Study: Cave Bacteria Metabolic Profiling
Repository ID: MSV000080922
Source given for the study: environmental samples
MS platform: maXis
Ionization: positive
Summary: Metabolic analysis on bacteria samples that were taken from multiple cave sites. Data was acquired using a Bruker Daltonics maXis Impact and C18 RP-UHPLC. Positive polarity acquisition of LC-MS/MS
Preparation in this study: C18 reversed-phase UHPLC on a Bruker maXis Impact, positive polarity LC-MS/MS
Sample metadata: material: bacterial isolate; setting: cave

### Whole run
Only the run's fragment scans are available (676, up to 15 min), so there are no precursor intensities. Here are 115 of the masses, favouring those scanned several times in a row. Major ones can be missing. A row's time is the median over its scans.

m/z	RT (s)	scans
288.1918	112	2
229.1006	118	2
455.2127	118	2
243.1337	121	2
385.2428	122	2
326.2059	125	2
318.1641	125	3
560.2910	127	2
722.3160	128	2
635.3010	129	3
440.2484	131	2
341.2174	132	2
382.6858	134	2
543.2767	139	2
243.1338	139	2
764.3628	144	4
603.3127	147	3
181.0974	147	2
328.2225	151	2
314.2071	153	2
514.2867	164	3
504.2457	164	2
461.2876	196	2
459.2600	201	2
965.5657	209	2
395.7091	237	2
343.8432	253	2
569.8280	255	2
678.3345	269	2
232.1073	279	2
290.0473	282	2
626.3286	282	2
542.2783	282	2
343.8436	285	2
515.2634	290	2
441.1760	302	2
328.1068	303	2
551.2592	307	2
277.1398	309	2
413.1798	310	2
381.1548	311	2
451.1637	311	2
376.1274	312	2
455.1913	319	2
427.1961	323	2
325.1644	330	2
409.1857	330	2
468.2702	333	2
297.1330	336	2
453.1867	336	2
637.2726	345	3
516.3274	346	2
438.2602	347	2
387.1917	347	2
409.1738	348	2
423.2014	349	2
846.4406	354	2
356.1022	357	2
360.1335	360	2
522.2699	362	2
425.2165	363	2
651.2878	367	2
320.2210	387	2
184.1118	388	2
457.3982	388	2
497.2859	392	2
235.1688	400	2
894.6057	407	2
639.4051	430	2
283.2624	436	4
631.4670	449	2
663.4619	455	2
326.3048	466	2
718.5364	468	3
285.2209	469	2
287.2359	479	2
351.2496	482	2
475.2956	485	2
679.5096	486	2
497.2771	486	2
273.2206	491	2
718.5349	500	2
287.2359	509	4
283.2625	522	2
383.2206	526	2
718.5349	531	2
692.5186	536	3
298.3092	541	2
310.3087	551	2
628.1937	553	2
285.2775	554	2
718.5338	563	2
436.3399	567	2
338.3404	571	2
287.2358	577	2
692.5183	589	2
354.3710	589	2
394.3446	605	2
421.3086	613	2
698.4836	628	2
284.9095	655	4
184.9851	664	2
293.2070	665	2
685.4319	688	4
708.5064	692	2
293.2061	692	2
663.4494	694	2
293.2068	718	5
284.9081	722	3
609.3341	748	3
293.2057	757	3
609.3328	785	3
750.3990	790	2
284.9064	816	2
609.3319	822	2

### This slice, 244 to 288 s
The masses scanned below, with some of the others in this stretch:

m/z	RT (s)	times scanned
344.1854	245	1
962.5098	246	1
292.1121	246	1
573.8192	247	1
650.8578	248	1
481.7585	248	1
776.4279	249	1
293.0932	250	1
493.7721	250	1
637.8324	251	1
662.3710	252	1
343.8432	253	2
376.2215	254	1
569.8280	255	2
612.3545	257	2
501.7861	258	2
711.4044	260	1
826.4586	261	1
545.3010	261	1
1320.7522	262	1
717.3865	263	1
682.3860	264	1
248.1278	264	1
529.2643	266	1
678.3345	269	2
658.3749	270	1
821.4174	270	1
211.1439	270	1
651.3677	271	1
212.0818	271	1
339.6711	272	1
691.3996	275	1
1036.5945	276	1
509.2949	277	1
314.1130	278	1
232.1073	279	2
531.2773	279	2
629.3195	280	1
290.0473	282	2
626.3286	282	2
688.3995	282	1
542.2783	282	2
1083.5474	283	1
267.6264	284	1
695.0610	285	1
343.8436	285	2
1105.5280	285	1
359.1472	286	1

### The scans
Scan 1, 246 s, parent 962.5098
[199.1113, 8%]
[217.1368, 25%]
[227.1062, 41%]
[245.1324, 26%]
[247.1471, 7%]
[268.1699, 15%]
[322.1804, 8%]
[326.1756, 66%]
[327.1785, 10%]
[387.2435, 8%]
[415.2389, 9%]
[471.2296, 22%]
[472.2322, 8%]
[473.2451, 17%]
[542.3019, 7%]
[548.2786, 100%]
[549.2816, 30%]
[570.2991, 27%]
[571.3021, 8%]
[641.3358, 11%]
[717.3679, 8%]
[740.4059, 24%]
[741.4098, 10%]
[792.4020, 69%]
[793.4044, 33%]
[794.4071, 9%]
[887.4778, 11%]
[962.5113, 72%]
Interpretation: Tentative composition C48H68N9O12+. A better scan would help confirm this.
Peaks:
m/z 199.1113 C14H15O+

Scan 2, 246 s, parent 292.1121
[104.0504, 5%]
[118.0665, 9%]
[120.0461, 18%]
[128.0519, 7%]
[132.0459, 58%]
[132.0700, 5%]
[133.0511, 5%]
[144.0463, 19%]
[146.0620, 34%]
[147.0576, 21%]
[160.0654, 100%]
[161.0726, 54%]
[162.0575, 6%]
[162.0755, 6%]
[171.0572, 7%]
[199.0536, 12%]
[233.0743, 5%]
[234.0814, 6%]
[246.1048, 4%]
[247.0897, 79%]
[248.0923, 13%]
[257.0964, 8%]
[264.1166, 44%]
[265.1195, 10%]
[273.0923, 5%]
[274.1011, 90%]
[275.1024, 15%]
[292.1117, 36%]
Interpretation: Likely formula C17H13N3O2 ([M+H]+, ion C17H14N3O2+).

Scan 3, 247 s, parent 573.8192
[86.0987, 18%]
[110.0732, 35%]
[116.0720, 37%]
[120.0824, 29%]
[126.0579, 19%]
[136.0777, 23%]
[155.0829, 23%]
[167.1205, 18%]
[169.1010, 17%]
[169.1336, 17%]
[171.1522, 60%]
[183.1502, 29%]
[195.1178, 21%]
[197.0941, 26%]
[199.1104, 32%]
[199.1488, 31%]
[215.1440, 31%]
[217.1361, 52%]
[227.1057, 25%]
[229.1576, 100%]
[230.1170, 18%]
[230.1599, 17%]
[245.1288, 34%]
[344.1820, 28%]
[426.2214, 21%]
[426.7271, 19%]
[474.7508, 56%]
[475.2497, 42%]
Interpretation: Small ions: 116.0720 C5H10NO2+.

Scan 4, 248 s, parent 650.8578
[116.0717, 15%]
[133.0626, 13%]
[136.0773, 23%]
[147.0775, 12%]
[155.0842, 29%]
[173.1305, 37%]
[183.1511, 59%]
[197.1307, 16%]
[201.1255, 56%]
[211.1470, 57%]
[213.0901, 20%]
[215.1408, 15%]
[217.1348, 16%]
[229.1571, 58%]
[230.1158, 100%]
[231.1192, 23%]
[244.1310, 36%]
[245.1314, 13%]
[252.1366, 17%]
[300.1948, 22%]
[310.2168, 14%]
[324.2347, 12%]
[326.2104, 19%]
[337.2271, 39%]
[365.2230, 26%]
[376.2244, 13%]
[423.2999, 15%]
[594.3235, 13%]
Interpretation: Small ions: 116.0717 C5H10NO2+.

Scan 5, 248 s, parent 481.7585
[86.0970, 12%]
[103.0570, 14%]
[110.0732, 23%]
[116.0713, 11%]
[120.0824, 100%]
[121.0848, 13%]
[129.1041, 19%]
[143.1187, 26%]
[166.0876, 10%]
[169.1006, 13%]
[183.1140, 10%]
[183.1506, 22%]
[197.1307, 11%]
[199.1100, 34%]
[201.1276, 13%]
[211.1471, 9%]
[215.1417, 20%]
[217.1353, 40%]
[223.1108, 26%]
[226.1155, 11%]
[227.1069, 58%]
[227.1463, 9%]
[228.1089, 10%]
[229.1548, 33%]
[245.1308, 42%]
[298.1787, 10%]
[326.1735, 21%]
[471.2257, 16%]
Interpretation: Small ions: 129.1041 C6H13N2O+, 116.0713 C5H10NO2+, 86.0970 C5H12N+.

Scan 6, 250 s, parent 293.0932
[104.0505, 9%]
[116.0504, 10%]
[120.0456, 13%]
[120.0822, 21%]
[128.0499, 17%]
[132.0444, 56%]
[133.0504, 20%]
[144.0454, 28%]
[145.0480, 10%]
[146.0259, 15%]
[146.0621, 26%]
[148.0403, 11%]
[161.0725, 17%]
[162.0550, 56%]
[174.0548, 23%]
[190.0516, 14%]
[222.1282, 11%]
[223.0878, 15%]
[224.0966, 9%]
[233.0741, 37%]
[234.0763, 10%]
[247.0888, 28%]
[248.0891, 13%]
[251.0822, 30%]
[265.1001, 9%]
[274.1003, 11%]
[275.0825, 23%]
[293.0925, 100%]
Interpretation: Likely formula C17H12N2O3 ([M+H]+, ion C17H13N2O3+).
Peaks:
m/z 293.0925 C17H13N2O3+ (precursor)
m/z 275.0825 C17H11N2O2+ (H2O lost)
m/z 265.1001 C16H13N2O2+ (CO lost)
m/z 251.0822 C15H11N2O2+ (C2H2O lost)
m/z 247.0888 C16H11N2O+ (CH2O2 lost)
m/z 223.0878 C14H11N2O+ (C3H2O2 lost)
m/z 190.0516 C10H8NO3+
m/z 174.0548 C10H8NO2+
m/z 162.0550 C9H8NO2+
m/z 161.0725 C9H9N2O+
m/z 148.0403 C8H6NO2+
m/z 144.0454 C9H6NO+
m/z 132.0444 C8H6NO+
m/z 128.0499 C9H6N+
m/z 120.0456 C7H6NO+
m/z 116.0504 C8H6N+
m/z 104.0505 C7H6N+
Possible structures (probability):
O=C1CC2(O)c3ccccc3N3C(=O)c4ccccc4N1C32 as [M+H]+ (18%)
2-[(2,5-dioxo-1-phenylpyrrolidin-3-yl)amino]benzoic acid, O=C(O)c1ccccc1NC1CC(=O)N(c2ccccc2)C1=O as [M+H-H2O]+ (7%)
3-(1,2-benzoxazol-3-yl)-1-phenylpyrrolidine-2,5-dione, O=C1CC(c2noc3ccccc23)C(=O)N1c1ccccc1 as [M+H]+ (4%)
something else (71%)

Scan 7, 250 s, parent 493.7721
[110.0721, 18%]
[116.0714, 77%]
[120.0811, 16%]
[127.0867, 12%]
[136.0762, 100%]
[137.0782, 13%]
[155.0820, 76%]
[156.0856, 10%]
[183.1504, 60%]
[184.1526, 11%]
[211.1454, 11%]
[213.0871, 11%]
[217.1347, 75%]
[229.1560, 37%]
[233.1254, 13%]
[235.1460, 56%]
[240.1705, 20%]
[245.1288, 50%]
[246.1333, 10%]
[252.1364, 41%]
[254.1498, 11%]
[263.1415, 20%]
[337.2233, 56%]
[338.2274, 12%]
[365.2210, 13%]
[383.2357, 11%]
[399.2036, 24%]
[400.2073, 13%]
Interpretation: Small ions: 116.0714 C5H10NO2+.

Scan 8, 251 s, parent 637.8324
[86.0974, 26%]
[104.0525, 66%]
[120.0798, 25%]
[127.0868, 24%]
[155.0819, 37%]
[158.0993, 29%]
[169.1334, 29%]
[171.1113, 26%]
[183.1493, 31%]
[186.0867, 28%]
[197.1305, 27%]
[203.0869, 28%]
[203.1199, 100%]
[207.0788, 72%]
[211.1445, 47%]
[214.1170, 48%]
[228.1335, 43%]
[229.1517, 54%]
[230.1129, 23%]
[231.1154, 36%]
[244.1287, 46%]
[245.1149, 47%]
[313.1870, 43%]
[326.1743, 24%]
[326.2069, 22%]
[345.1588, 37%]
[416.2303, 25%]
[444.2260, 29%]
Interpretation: Small ions: 86.0974 C5H12N+.

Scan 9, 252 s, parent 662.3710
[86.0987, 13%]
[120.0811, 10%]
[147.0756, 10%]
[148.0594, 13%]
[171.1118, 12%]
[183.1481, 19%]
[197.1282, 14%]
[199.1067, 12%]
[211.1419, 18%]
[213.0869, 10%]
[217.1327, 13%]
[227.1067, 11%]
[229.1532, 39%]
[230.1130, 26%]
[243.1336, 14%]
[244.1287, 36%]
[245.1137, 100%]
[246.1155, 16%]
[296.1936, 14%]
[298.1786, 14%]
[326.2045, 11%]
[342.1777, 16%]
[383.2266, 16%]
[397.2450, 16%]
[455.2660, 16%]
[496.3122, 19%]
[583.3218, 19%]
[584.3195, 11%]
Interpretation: Precursor loses C6H6 to 584.3195.

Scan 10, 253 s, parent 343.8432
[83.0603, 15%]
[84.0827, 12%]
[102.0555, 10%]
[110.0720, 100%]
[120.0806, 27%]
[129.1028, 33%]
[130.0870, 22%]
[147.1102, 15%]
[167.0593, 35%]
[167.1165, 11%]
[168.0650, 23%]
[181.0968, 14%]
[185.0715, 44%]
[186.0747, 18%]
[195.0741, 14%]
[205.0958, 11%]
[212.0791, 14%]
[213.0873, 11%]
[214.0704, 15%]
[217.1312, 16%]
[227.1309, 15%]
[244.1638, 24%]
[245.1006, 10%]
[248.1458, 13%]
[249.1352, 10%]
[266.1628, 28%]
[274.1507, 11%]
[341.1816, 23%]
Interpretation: Small ions: 102.0555 C4H8NO2+, 84.0827 C5H10N+.

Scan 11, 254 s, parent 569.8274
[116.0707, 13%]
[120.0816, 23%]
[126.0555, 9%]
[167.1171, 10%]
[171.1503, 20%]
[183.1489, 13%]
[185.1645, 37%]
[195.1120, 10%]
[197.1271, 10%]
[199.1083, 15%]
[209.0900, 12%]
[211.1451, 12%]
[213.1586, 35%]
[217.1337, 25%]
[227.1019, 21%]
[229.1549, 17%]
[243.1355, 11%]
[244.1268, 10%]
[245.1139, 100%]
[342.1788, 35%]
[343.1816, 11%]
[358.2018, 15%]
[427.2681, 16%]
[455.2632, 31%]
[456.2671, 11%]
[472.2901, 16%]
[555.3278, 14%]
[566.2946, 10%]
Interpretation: Small ions: 116.0707 C5H10NO2+.

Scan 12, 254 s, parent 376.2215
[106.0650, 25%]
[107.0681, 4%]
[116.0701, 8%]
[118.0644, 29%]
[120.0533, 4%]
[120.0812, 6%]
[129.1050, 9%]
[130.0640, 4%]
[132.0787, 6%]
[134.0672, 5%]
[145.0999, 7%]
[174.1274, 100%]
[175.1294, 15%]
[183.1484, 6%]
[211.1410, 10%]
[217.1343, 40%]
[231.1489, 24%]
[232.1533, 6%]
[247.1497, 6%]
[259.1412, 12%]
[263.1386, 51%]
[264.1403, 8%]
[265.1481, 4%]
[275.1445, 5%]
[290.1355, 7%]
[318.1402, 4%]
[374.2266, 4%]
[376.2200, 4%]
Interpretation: Tentative composition C20H30N3O4+. Likely class: Carboxylic acids and derivatives. A better scan would help confirm this.
Peaks:
m/z 376.2200 C20H30N3O4+ (precursor)
m/z 290.1355 C16H20NO4+ (C4H10N2 lost)
m/z 263.1386 C14H19N2O3+
m/z 259.1412 C15H19N2O2+
m/z 247.1497 C19H19+
m/z 231.1489 C14H19N2O+
m/z 217.1343 C13H17N2O+
m/z 183.1484 C10H19N2O+
m/z 174.1274 C12H16N+
m/z 145.0999 C11H13+
m/z 130.0640 C9H8N+
m/z 120.0812 C8H10N+
m/z 118.0644 C8H8N+
m/z 116.0701 C5H10NO2+
m/z 106.0650 C7H8N+

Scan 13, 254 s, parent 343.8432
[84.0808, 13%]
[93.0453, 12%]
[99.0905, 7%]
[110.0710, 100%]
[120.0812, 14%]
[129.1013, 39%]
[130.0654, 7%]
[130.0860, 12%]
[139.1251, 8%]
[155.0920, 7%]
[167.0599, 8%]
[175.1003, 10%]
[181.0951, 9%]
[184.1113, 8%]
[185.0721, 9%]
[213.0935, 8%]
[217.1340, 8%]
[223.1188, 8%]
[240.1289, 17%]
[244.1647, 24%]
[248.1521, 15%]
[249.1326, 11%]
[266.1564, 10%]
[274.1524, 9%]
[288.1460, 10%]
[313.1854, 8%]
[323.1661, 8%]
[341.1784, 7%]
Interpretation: Small ions: 99.0905 C5H11N2+, 84.0808 C5H10N+.

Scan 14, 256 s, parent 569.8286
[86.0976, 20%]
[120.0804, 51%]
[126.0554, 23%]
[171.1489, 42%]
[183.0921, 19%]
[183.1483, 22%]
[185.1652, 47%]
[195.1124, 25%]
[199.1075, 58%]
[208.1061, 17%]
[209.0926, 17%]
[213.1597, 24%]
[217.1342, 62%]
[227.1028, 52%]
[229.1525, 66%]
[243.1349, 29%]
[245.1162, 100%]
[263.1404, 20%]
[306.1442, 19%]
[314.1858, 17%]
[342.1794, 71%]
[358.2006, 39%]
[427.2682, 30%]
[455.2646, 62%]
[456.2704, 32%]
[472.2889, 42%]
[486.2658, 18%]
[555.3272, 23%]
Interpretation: Small ions: 86.0976 C5H12N+.

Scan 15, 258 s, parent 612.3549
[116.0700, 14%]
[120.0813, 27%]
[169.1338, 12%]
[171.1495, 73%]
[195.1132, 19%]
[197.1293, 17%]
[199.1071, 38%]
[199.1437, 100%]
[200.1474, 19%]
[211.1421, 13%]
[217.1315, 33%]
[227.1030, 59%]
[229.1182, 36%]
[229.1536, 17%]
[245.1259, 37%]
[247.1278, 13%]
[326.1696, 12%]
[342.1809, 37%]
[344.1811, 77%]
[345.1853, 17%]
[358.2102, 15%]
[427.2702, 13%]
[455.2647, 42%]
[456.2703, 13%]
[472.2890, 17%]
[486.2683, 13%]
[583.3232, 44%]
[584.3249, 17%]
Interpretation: Small ions: 116.0700 C5H10NO2+.

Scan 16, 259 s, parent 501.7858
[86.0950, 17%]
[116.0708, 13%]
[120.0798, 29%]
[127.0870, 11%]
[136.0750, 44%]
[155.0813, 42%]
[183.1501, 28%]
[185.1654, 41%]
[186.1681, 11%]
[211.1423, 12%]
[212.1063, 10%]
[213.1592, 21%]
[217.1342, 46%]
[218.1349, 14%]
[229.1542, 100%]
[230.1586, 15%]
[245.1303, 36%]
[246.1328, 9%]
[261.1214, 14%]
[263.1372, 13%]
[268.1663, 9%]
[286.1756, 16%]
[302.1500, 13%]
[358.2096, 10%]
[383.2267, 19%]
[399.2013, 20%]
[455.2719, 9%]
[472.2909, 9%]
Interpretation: Small ions: 116.0708 C5H10NO2+, 86.0950 C5H12N+.

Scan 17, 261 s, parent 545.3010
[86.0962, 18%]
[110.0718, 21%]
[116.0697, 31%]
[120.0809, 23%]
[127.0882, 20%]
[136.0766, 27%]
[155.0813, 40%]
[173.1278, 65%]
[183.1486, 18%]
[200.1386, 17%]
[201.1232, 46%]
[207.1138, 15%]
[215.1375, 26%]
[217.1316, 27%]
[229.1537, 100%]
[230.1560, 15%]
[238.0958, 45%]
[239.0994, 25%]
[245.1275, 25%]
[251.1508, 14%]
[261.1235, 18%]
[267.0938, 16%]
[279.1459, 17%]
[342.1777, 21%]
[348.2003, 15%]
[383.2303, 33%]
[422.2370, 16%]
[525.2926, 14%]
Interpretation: Precursor loses HF to 525.2926. Small ions: 116.0697 C5H10NO2+, 86.0962 C5H12N+.

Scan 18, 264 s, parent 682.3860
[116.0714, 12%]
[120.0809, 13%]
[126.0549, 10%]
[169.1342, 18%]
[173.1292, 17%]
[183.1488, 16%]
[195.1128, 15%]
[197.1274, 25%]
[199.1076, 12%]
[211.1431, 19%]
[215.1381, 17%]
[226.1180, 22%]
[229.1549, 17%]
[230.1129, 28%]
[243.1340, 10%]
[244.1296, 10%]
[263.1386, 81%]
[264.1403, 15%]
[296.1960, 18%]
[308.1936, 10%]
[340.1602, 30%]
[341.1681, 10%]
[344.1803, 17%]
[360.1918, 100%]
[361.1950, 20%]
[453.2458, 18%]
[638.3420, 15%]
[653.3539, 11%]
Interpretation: Small ions: 116.0714 C5H10NO2+.

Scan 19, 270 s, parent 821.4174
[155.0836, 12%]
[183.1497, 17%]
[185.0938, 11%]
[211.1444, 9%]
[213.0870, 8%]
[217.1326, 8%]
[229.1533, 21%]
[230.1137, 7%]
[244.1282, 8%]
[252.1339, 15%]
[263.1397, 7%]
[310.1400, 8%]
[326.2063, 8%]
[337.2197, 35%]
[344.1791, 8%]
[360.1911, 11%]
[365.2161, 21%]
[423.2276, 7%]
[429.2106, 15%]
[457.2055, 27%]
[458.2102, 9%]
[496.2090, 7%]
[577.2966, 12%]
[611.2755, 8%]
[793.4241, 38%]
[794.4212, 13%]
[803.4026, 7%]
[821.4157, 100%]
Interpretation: Likely formula C41H56N8O10 ([M+H]+, ion C41H57N8O10+).
Peaks:
m/z 821.4157 C41H57N8O10+ (precursor)
m/z 803.4026 C41H55N8O9+ (H2O lost)
m/z 793.4241 C40H57N8O9+ (CO lost)
m/z 263.1397 C14H19N2O3+
m/z 252.1339 C12H18N3O3+
m/z 217.1326 C13H17N2O+
m/z 211.1444 C11H19N2O2+
m/z 185.0938 C8H13N2O3+
m/z 183.1497 C10H19N2O+

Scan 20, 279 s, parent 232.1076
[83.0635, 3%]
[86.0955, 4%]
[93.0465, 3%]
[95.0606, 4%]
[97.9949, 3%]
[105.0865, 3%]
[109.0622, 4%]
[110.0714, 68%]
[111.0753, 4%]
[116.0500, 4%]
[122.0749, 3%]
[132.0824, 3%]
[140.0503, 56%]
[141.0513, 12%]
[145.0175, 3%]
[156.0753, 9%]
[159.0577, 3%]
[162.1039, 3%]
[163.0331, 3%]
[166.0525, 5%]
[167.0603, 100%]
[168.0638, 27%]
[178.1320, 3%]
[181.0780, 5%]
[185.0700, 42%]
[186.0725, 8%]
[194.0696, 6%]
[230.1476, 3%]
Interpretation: Candidate ion formulas, none certain: C12H14N3O2+ 0.74. Top candidate: [M+H]+ of C12H13N3O2. Assuming C12H14N3O2+: assigned ions: 185.0700 C11H9N2O+, 167.0603 C11H7N2+, 156.0753 C6H10N3O2+, 140.0503 C10H6N+, 116.0500 C8H6N+, 110.0714 C5H8N3+, 95.0606 C5H7N2+.

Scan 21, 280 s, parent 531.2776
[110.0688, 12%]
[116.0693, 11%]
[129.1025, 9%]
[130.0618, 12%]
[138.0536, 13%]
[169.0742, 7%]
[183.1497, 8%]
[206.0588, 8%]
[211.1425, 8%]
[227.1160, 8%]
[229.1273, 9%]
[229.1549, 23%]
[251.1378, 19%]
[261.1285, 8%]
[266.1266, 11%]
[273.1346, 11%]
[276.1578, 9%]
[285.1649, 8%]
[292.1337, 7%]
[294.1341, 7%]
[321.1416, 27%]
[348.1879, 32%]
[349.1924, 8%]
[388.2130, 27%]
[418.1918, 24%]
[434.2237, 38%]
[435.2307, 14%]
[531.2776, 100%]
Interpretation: Likely formula C25H40N4O7 ([M+Na]+, ion C25H40N4NaO7+). A better scan would help confirm this.
Peaks:
m/z 531.2776 C25H40N4NaO7+ (precursor)
m/z 434.2237 C20H33N3NaO6+ (C5H7NO lost)
m/z 418.1918 C19H29N3NaO6+
m/z 183.1497 C10H19N2O+
m/z 129.1025 C6H13N2O+
m/z 110.0688 C3H9N3Na+

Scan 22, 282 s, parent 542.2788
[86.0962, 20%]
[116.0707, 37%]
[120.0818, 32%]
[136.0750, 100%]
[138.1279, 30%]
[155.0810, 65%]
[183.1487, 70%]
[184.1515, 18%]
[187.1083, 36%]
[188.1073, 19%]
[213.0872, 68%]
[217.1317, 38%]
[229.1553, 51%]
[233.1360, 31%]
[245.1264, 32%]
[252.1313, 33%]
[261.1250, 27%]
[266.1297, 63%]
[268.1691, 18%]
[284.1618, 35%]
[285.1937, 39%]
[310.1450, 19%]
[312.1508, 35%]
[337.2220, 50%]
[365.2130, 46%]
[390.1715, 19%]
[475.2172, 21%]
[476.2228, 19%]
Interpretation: Small ions: 116.0707 C5H10NO2+, 86.0962 C5H12N+.

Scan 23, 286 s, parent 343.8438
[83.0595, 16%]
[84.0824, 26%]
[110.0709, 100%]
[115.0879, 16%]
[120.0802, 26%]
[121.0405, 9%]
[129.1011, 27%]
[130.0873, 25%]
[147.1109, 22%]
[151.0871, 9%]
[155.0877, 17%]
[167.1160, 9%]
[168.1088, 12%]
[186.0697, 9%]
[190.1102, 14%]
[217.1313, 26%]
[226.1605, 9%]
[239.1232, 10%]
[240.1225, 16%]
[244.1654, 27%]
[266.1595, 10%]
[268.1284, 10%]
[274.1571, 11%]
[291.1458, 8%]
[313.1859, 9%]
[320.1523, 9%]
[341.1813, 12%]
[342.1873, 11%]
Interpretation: Small ions: 115.0879 C5H11N2O+, 84.0824 C5H10N+.

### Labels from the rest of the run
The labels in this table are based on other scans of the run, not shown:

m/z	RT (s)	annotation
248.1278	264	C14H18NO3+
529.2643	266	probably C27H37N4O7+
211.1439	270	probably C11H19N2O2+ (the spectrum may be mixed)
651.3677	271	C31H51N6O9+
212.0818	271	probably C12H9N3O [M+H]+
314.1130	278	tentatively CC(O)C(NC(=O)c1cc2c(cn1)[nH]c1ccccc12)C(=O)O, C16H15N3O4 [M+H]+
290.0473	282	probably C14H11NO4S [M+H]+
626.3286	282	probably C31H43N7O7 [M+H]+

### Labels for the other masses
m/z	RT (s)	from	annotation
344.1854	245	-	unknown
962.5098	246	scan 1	tentatively C48H68N9O12+
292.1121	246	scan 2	probably C17H13N3O2 [M+H]+
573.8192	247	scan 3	unknown
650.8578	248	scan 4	unknown
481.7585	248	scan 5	unknown
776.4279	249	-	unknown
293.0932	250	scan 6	probably C17H12N2O3 [M+H]+
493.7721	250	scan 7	unknown
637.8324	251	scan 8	unknown
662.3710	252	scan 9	unknown
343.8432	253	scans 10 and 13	unknown
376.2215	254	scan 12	tentatively C20H30N3O4+
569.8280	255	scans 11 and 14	unknown
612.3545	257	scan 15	unknown
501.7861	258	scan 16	unknown
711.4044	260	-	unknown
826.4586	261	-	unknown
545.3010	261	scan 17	unknown
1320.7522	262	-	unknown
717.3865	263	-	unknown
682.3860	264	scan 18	unknown
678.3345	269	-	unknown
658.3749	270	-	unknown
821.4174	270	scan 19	probably C41H56N8O10 [M+H]+
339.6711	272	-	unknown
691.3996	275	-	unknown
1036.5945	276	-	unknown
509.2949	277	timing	probably [M+H]+ of the molecule that gives 531.2773 (C25H40N4O7)
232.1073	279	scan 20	unknown
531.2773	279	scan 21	probably C25H40N4O7 [M+Na]+
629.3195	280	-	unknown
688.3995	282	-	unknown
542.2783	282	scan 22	unknown
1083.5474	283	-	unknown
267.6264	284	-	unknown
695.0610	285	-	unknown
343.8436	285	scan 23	unknown
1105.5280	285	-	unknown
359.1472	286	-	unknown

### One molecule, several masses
- At 279 s, 2 masses probably come from one molecule, C25H40N4O7: 531.2773 [M+Na]+ and 509.2949 [M+H]+.